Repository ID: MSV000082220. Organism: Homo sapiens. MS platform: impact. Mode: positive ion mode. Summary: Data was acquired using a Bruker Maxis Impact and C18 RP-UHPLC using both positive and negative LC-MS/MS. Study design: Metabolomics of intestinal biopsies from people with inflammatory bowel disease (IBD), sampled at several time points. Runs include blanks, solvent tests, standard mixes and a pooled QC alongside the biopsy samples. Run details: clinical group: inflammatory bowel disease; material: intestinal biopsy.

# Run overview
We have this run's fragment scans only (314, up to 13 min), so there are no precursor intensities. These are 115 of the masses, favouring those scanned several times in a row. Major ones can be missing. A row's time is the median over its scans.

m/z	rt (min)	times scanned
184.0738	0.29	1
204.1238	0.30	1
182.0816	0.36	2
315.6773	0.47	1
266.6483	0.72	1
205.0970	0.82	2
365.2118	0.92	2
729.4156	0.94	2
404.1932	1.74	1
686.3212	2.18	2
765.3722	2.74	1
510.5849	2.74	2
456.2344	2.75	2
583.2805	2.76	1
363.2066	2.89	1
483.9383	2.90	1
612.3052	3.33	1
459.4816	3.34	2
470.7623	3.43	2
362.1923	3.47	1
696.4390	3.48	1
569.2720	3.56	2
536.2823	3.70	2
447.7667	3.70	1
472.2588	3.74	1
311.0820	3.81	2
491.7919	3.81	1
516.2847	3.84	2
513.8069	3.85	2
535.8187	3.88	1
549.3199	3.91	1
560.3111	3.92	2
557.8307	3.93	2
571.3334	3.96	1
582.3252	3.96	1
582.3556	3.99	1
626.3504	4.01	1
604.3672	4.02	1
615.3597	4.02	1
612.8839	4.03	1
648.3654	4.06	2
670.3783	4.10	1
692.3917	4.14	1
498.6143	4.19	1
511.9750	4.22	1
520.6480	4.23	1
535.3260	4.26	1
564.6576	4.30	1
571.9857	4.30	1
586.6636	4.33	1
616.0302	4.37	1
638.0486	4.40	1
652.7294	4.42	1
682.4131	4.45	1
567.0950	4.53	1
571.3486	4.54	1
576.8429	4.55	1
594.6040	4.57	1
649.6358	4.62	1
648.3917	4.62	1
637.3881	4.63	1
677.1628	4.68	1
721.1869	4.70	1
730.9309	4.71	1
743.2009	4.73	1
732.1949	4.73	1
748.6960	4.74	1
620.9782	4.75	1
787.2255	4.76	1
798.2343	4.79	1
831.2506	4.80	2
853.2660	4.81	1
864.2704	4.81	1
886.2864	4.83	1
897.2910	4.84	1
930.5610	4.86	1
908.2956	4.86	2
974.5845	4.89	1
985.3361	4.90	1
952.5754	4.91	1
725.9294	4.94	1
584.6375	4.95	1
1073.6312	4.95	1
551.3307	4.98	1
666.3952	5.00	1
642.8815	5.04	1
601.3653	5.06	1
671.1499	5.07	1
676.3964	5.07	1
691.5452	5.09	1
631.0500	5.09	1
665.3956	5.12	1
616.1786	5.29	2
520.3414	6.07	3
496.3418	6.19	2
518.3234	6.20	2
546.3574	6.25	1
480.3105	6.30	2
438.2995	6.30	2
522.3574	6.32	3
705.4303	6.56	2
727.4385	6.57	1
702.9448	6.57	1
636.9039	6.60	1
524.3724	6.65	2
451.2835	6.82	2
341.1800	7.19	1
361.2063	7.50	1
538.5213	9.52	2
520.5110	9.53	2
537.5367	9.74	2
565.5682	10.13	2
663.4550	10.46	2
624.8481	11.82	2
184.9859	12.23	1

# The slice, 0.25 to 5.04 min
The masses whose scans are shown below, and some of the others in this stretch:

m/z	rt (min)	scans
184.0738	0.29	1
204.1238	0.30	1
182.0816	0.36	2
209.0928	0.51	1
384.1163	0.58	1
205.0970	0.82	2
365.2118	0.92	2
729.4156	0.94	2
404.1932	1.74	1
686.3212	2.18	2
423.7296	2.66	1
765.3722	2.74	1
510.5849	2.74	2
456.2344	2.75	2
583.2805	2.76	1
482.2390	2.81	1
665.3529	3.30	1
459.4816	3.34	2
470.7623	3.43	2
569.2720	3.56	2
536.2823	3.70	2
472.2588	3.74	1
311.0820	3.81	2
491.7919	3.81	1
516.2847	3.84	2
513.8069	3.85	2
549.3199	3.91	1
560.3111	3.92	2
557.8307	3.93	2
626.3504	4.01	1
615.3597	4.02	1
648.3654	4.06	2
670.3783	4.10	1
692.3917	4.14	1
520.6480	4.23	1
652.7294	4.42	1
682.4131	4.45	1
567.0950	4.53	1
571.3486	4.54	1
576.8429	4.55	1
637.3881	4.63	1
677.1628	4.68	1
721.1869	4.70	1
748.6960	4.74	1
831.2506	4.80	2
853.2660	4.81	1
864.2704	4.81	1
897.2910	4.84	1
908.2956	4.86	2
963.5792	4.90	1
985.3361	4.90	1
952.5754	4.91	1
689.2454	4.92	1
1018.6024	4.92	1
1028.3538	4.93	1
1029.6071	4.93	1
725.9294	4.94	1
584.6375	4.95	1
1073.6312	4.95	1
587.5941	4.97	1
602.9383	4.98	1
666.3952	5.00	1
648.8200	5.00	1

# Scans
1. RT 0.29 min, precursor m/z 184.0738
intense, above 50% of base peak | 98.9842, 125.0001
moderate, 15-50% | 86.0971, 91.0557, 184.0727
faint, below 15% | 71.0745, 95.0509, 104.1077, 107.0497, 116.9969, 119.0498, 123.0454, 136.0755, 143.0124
Tentative: Phosphocholine (C5H14NO4P, [M+H]+), OP(=O)([O-])OCC[N+](C)(C)C, or a close isomer.
Annotated peaks:
  86.0971: C5H12N+ (loss of H3PO4)
  98.9842: H4O4P+ (loss of C5H11N)
  104.1077: C5H14NO+ (loss of HPO3)
  125.0001: C2H6O4P+ (loss of C3H9N)
  184.0727: C5H15NO4P+ (precursor)

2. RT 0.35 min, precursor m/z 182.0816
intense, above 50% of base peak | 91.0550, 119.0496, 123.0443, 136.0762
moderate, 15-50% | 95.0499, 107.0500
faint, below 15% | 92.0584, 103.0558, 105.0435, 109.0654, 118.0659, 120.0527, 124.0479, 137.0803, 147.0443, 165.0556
C9H11NO3, seen as [M+H]+. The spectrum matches Tyrosine, Oc1ccc(CC(N)C(=O)O)cc1 (MSI level 2).
Annotated peaks:
  91.0550: C7H7+ benzyl/tropylium
  95.0499: C6H7O+ (*c1ccc(O)cc1)
  107.0500: C7H7O+ hydroxybenzyl
  109.0654: C7H9O+ (*Cc1ccc(O)cc1)
  118.0659: C8H8N+ (loss of CH2O2 + H2O)
  119.0496: C8H7O+ (loss of CH5NO2)
  123.0443: C7H7O2+ (loss of C2H5NO)
  136.0762: C8H10NO+ tyrosine immonium
  147.0443: C9H7O2+ (loss of H2O + NH3)
  165.0556: C9H9O3+ (loss of NH3)

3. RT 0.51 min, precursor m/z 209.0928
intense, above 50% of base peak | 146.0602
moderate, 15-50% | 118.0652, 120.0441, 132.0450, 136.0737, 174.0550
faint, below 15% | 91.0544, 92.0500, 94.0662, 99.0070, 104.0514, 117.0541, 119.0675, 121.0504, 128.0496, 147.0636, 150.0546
Neutral formula C10H12N2O3 ([M+H]+); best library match Kynurenine, SMILES Nc1ccccc1C(=O)CC(N)C(=O)O.
Annotated peaks:
  91.0544: C7H7+ (loss of C3H6N2O3)
  92.0500: C6H6N+ (*c1ccccc1N)
  94.0662: C6H8N+ (*c1ccccc1N)
  99.0070: C4H3O3+ (loss of C6H10N2)
  117.0541: C5H9O3+ (loss of C5H4N2)
  118.0652: C8H8N+ (loss of C2H5NO3)
  120.0441: C7H6NO+ (*C(=O)c1ccccc1N)
  128.0496: C9H6N+
  132.0450: C8H6NO+ (loss of C2H7NO2)
  146.0602: C9H8NO+ (loss of CH5NO2)
  174.0550: C10H8NO2+ (loss of H2O + NH3)

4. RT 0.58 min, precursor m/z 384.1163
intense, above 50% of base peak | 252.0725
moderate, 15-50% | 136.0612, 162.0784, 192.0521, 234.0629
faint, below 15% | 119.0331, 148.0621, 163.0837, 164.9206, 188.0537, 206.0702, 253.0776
Neutral formula C14H17N5O8 ([M+H]+); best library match S-N6-succinyladenosine, SMILES O=C(O)CC(Nc1ncnc2c1ncn2C1OC(CO)C(O)C1O)C(=O)O.
Annotated peaks:
  148.0621: C6H6N5+
  162.0784: C7H8N5+
  188.0537: C5H8N4O4+•
  192.0521: C7H6N5O2+ (loss of C7H12O6)
  234.0629: C9H8N5O3+ (loss of C5H10O5)

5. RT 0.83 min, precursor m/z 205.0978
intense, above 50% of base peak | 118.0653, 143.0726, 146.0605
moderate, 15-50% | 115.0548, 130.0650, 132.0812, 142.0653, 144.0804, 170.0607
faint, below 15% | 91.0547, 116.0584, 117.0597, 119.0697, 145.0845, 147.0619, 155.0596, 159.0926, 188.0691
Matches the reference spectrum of Tryptophan. Formula C11H12N2O2, ion [M+H]+, structure NC(Cc1c[nH]c2ccccc12)C(=O)O.
Annotated peaks:
  91.0547: C7H7+ (loss of C4H6N2O2)
  115.0548: C9H7+ (loss of C2H6N2O2)
  118.0653: C8H8N+ (*c1c[nH]c2ccccc12)
  130.0650: C9H8N+ indolylmethyl (quinolinium)
  132.0812: C9H10N+ (*Cc1c[nH]c2ccccc12)
  142.0653: C10H8N+ (loss of CH5NO2)
  143.0726: C10H9N+•
  146.0605: C9H8NO+ (loss of C2H5NO)
  159.0926: C10H11N2+ tryptophan immonium
  170.0607: C11H8NO+ (loss of H2O + NH3)

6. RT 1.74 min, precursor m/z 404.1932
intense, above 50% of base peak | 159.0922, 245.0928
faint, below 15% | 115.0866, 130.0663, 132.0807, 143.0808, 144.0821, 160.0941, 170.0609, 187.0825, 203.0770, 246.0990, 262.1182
Likely formula C19H25N5O5 ([M+H]+, ion C19H26N5O5+).
Annotated peaks:
  115.0866: C5H11N2O+
  130.0663: C9H8N+
  132.0807: C9H10N+
  159.0922: C10H11N2+
  170.0609: C11H8NO+
  187.0825: C6H11N4O3+
  245.0928: C13H13N2O3+ (loss of C6H13N3O2)
  262.1182: C13H16N3O3+ (loss of C6H10N2O2)
Ranked candidates for C19H25N5O5 [M+H]+:
  CC(N)C(=O)NC(C)C(=O)NC(Cc1c[nH]c2ccccc12)C(=O)NCC(=O)O (in silico) 0.22
  something else 0.78

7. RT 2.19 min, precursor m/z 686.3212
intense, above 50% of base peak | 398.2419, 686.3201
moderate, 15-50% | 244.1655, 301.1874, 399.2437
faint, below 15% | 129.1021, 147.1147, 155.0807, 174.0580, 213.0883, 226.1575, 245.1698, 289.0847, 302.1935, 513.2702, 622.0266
Likely formula C29H47N7O10S ([M+H]+, ion C29H48N7O10S+).
Annotated peaks:
  129.1021: C6H13N2O+
  174.0580: C7H12NO2S+
  244.1655: C11H22N3O3+
  301.1874: C13H25N4O4+
  398.2419: C18H32N5O5+
  686.3201: C29H48N7O10S+ (precursor)
Ranked candidates for C29H47N7O10S [M+H]+:
  CSCCC(NC(C)=O)C(=O)NC(CC(=O)O)C(=O)N1CCCC1C(=O)NCC(=O)N1CCCC1C(=O)NC(CCCCN)C(=O)O (in silico) 0.21
  something else 0.79

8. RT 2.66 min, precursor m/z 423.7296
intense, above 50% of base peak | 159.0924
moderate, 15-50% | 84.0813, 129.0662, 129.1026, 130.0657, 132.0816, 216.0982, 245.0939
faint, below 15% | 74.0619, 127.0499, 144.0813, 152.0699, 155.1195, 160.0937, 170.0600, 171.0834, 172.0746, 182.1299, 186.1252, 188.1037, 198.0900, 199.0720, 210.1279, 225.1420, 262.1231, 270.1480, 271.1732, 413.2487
Small ions: 159.0924 C10H11N2+, 132.0816 C9H10N+, 130.0657 C9H8N+, 129.1026 C6H13N2O+, 129.0662 C5H9N2O2+, 127.0499 C5H7N2O2+, 84.0813 C5H10N+. Often a marker: 159.0924 (tryptophan immonium), 130.0657 (indole methylene), 84.0813 (lysine or pipecolate immonium); isomers are possible.

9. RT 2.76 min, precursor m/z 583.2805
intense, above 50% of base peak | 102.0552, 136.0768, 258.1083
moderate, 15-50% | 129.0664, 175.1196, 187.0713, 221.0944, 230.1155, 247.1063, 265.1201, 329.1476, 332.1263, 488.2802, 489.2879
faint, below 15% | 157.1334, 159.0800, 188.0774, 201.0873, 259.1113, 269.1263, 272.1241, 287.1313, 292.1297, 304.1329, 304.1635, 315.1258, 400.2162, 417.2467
Small ions: 136.0768 C8H10NO+, 129.0664 C5H9N2O2+, 102.0552 C4H8NO2+. Often a marker: 136.0768 (tyrosine immonium); isomers are possible.

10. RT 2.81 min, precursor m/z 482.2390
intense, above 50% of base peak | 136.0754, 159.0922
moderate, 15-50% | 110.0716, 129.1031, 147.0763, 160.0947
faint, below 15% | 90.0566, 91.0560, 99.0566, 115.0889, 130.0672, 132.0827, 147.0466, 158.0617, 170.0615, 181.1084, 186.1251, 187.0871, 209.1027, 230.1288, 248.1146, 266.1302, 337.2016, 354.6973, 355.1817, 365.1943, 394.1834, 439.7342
Small ions: 159.0922 C10H11N2+, 147.0763 C5H11N2O3+, 129.1031 C6H13N2O+, 110.0716 C5H8N3+. Often a marker: 159.0922 (tryptophan immonium), 110.0716 (histidine immonium); isomers are possible.

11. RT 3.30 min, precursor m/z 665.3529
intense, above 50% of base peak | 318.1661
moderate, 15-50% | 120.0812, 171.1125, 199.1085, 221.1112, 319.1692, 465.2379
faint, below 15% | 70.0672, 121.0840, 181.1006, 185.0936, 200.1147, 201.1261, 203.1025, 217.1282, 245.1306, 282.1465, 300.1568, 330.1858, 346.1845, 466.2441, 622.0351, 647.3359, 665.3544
Likely formula C31H48N6O10 ([M+H]+, ion C31H49N6O10+). Class: Polypeptides.
Annotated peaks:
  120.0812: C8H10N+
  171.1125: C8H15N2O2+
  199.1085: C9H15N2O3+
  203.1025: C8H15N2O4+
  282.1465: C13H20N3O4+
  300.1568: C13H22N3O5+
  318.1661: C13H24N3O6+
  330.1858: C23H24NO+
  465.2379: C24H35NO8+•
  665.3544: C31H49N6O10+ (precursor)

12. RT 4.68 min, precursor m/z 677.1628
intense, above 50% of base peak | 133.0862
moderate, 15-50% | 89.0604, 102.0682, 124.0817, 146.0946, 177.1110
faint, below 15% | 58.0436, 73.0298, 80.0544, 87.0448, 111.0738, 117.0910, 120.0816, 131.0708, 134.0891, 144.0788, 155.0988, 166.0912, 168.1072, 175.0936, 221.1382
Level 4: C23H26F2N8O14 | [M+H]+.
Annotated peaks:
  87.0448: C4H7O2+
  89.0604: C4H9O2+
  111.0738: C3H9F2N2+
  117.0910: C6H13O2+

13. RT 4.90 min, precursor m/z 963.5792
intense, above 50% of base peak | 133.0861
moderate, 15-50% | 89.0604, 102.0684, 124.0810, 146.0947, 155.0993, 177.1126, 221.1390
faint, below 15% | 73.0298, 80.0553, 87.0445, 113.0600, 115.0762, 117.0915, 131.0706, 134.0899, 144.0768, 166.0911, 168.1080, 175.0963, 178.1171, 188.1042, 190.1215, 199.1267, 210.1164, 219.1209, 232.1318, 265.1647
Small ions: 117.0915 C6H13O2+, 115.0762 C6H11O2+, 113.0600 C6H9O2+, 89.0604 C4H9O2+, 87.0445 C4H7O2+. Often a marker: 89.0604 (polyethylene glycol unit); isomers are possible.

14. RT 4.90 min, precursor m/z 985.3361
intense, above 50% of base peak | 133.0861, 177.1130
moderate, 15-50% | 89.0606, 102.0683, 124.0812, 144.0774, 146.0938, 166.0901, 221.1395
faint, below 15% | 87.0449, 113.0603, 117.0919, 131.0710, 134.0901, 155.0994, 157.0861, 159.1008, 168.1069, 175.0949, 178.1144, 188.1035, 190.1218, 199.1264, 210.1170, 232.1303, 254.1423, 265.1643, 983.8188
Small ions: 117.0919 C6H13O2+, 113.0603 C6H9O2+, 89.0606 C4H9O2+, 87.0449 C4H7O2+. Often a marker: 89.0606 (polyethylene glycol unit); isomers are possible.

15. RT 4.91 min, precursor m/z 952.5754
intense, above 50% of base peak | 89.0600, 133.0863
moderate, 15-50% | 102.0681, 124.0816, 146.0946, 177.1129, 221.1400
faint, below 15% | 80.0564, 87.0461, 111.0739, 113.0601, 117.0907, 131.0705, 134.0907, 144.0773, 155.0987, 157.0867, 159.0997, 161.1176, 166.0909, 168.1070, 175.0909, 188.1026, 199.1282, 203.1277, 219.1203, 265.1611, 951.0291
Small ions: 89.0600 C4H9O2+. Often a marker: 89.0600 (polyethylene glycol unit); isomers are possible.

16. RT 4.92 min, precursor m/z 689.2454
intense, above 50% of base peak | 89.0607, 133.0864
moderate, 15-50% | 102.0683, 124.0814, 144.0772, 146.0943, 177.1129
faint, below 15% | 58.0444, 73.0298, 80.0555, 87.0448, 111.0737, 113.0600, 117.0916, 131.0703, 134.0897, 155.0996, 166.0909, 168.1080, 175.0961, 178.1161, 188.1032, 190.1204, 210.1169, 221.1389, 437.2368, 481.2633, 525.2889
Small ions: 117.0916 C6H13O2+, 87.0448 C4H7O2+.

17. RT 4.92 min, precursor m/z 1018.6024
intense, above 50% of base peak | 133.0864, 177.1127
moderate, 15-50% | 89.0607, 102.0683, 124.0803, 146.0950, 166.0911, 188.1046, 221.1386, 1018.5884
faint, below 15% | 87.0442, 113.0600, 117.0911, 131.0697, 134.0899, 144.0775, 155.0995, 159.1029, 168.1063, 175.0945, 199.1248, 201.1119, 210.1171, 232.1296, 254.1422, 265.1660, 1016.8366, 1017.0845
Small ions: 117.0911 C6H13O2+, 113.0600 C6H9O2+, 87.0442 C4H7O2+.

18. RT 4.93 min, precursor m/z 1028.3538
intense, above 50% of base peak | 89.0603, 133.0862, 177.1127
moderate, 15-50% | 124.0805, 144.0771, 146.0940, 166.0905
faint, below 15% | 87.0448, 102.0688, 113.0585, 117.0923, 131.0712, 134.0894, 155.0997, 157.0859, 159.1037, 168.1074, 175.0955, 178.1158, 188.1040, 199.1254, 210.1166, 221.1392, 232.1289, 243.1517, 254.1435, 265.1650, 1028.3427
Small ions: 89.0603 C4H9O2+, 87.0448 C4H7O2+. Often a marker: 89.0603 (polyethylene glycol unit); isomers are possible.

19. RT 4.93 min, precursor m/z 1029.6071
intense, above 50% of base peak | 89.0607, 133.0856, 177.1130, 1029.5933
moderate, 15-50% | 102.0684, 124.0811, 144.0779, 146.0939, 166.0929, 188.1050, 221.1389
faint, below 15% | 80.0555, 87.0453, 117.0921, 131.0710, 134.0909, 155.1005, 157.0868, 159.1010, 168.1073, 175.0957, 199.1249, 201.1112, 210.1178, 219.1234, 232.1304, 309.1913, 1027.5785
Small ions: 157.0868 C8H13O3+.

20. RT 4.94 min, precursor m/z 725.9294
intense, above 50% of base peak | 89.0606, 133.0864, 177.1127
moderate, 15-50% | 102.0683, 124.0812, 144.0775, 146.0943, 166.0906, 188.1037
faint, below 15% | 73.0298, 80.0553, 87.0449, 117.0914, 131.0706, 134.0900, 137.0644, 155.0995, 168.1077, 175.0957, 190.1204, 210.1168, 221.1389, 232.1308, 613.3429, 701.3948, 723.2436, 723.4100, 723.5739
Small ions: 117.0914 C6H13O2+, 89.0606 C4H9O2+, 87.0449 C4H7O2+. Often a marker: 89.0606 (polyethylene glycol unit); isomers are possible.

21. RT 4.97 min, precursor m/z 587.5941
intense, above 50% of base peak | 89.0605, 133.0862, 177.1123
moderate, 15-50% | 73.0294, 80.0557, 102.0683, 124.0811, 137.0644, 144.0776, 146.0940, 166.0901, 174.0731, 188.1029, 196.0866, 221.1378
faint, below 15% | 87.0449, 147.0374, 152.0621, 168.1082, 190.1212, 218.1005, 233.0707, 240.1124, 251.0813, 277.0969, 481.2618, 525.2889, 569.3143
Small ions: 89.0605 C4H9O2+, 87.0449 C4H7O2+. Often a marker: 89.0605 (polyethylene glycol unit); isomers are possible.

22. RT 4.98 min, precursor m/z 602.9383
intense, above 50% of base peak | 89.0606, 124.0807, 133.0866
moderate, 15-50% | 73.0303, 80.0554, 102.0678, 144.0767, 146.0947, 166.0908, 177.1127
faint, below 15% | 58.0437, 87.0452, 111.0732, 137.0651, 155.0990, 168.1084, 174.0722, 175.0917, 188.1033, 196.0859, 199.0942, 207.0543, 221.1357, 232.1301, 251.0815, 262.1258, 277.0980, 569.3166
Small ions: 89.0606 C4H9O2+. Often a marker: 89.0606 (polyethylene glycol unit); isomers are possible.

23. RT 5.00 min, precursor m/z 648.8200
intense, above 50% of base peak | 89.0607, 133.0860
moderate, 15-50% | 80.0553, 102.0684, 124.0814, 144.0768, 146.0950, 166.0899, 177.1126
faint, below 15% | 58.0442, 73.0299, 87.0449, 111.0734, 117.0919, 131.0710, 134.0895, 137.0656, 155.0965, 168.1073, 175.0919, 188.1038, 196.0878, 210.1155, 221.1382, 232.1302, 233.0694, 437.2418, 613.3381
Small ions: 117.0919 C6H13O2+, 87.0449 C4H7O2+.

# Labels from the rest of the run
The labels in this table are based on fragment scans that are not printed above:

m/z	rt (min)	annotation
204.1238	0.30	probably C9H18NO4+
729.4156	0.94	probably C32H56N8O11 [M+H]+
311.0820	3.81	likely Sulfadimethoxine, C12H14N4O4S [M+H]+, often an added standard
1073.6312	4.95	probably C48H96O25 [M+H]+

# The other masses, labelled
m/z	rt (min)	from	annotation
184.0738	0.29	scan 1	tentatively Phosphocholine or an isomer, C5H14NO4P [M+H]+
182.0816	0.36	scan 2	putatively Tyrosine, C9H11NO3 [M+H]+
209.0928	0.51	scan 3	putatively Kynurenine, C10H12N2O3 [M+H]+
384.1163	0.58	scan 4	putatively S-N6-succinyladenosine, C14H17N5O8 [M+H]+
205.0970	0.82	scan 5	putatively Tryptophan, C11H12N2O2 [M+H]+
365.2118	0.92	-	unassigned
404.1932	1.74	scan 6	probably C19H25N5O5 [M+H]+
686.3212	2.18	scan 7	probably C29H47N7O10S [M+H]+
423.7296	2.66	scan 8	unassigned
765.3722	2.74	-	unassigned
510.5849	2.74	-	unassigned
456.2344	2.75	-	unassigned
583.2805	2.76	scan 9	unassigned
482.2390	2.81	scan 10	unassigned
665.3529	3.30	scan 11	probably C31H48N6O10 [M+H]+
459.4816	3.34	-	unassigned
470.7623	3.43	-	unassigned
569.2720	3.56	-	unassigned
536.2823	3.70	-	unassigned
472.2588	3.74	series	probably an ethoxylated polymer, one of a series with steps of C2H4O
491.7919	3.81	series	probably an ethoxylated polymer, one of a series with steps of C2H4O
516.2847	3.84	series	probably an ethoxylated polymer, one of a series with steps of C2H4O
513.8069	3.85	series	probably an ethoxylated polymer, one of a series with steps of C2H4O
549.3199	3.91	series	probably an ethoxylated polymer, one of a series with steps of C2H4O
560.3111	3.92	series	probably an ethoxylated polymer, one of a series with steps of C2H4O
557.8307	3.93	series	probably an ethoxylated polymer, one of a series with steps of C2H4O
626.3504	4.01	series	probably an ethoxylated polymer, one of a series with steps of C2H4O
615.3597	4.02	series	probably an ethoxylated polymer, one of a series with steps of C2H4O
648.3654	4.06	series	probably an ethoxylated polymer, one of a series with steps of C2H4O
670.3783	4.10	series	probably an ethoxylated polymer, one of a series with steps of C2H4O
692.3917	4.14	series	probably an ethoxylated polymer, one of a series with steps of C2H4O
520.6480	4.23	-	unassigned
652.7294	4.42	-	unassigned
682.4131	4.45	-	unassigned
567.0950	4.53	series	probably an ethoxylated polymer, one of a series with steps of C2H4O
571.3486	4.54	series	probably an ethoxylated polymer, one of a series with steps of C2H4O
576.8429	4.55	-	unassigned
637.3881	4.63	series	probably an ethoxylated polymer, one of a series with steps of C2H4O
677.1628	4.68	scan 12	probably C23H26F2N8O14 [M+H]+
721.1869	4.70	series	probably an ethoxylated polymer, one of a series with steps of C2H4O
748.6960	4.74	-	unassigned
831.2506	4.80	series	probably an ethoxylated polymer, one of a series with steps of C2H4O
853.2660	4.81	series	probably an ethoxylated polymer, one of a series with steps of C2H4O
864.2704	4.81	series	probably an ethoxylated polymer, one of a series with steps of C2H4O
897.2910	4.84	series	probably an ethoxylated polymer, one of a series with steps of C2H4O
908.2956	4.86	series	probably an ethoxylated polymer, one of a series with steps of C2H4O
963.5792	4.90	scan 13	unassigned
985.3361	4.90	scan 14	unassigned
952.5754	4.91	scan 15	unassigned
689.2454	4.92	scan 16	unassigned
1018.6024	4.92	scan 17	unassigned
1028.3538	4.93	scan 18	unassigned
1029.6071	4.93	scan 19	unassigned
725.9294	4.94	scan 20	unassigned
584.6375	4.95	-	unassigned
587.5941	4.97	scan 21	unassigned
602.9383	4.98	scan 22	unassigned
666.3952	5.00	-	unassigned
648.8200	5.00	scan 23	unassigned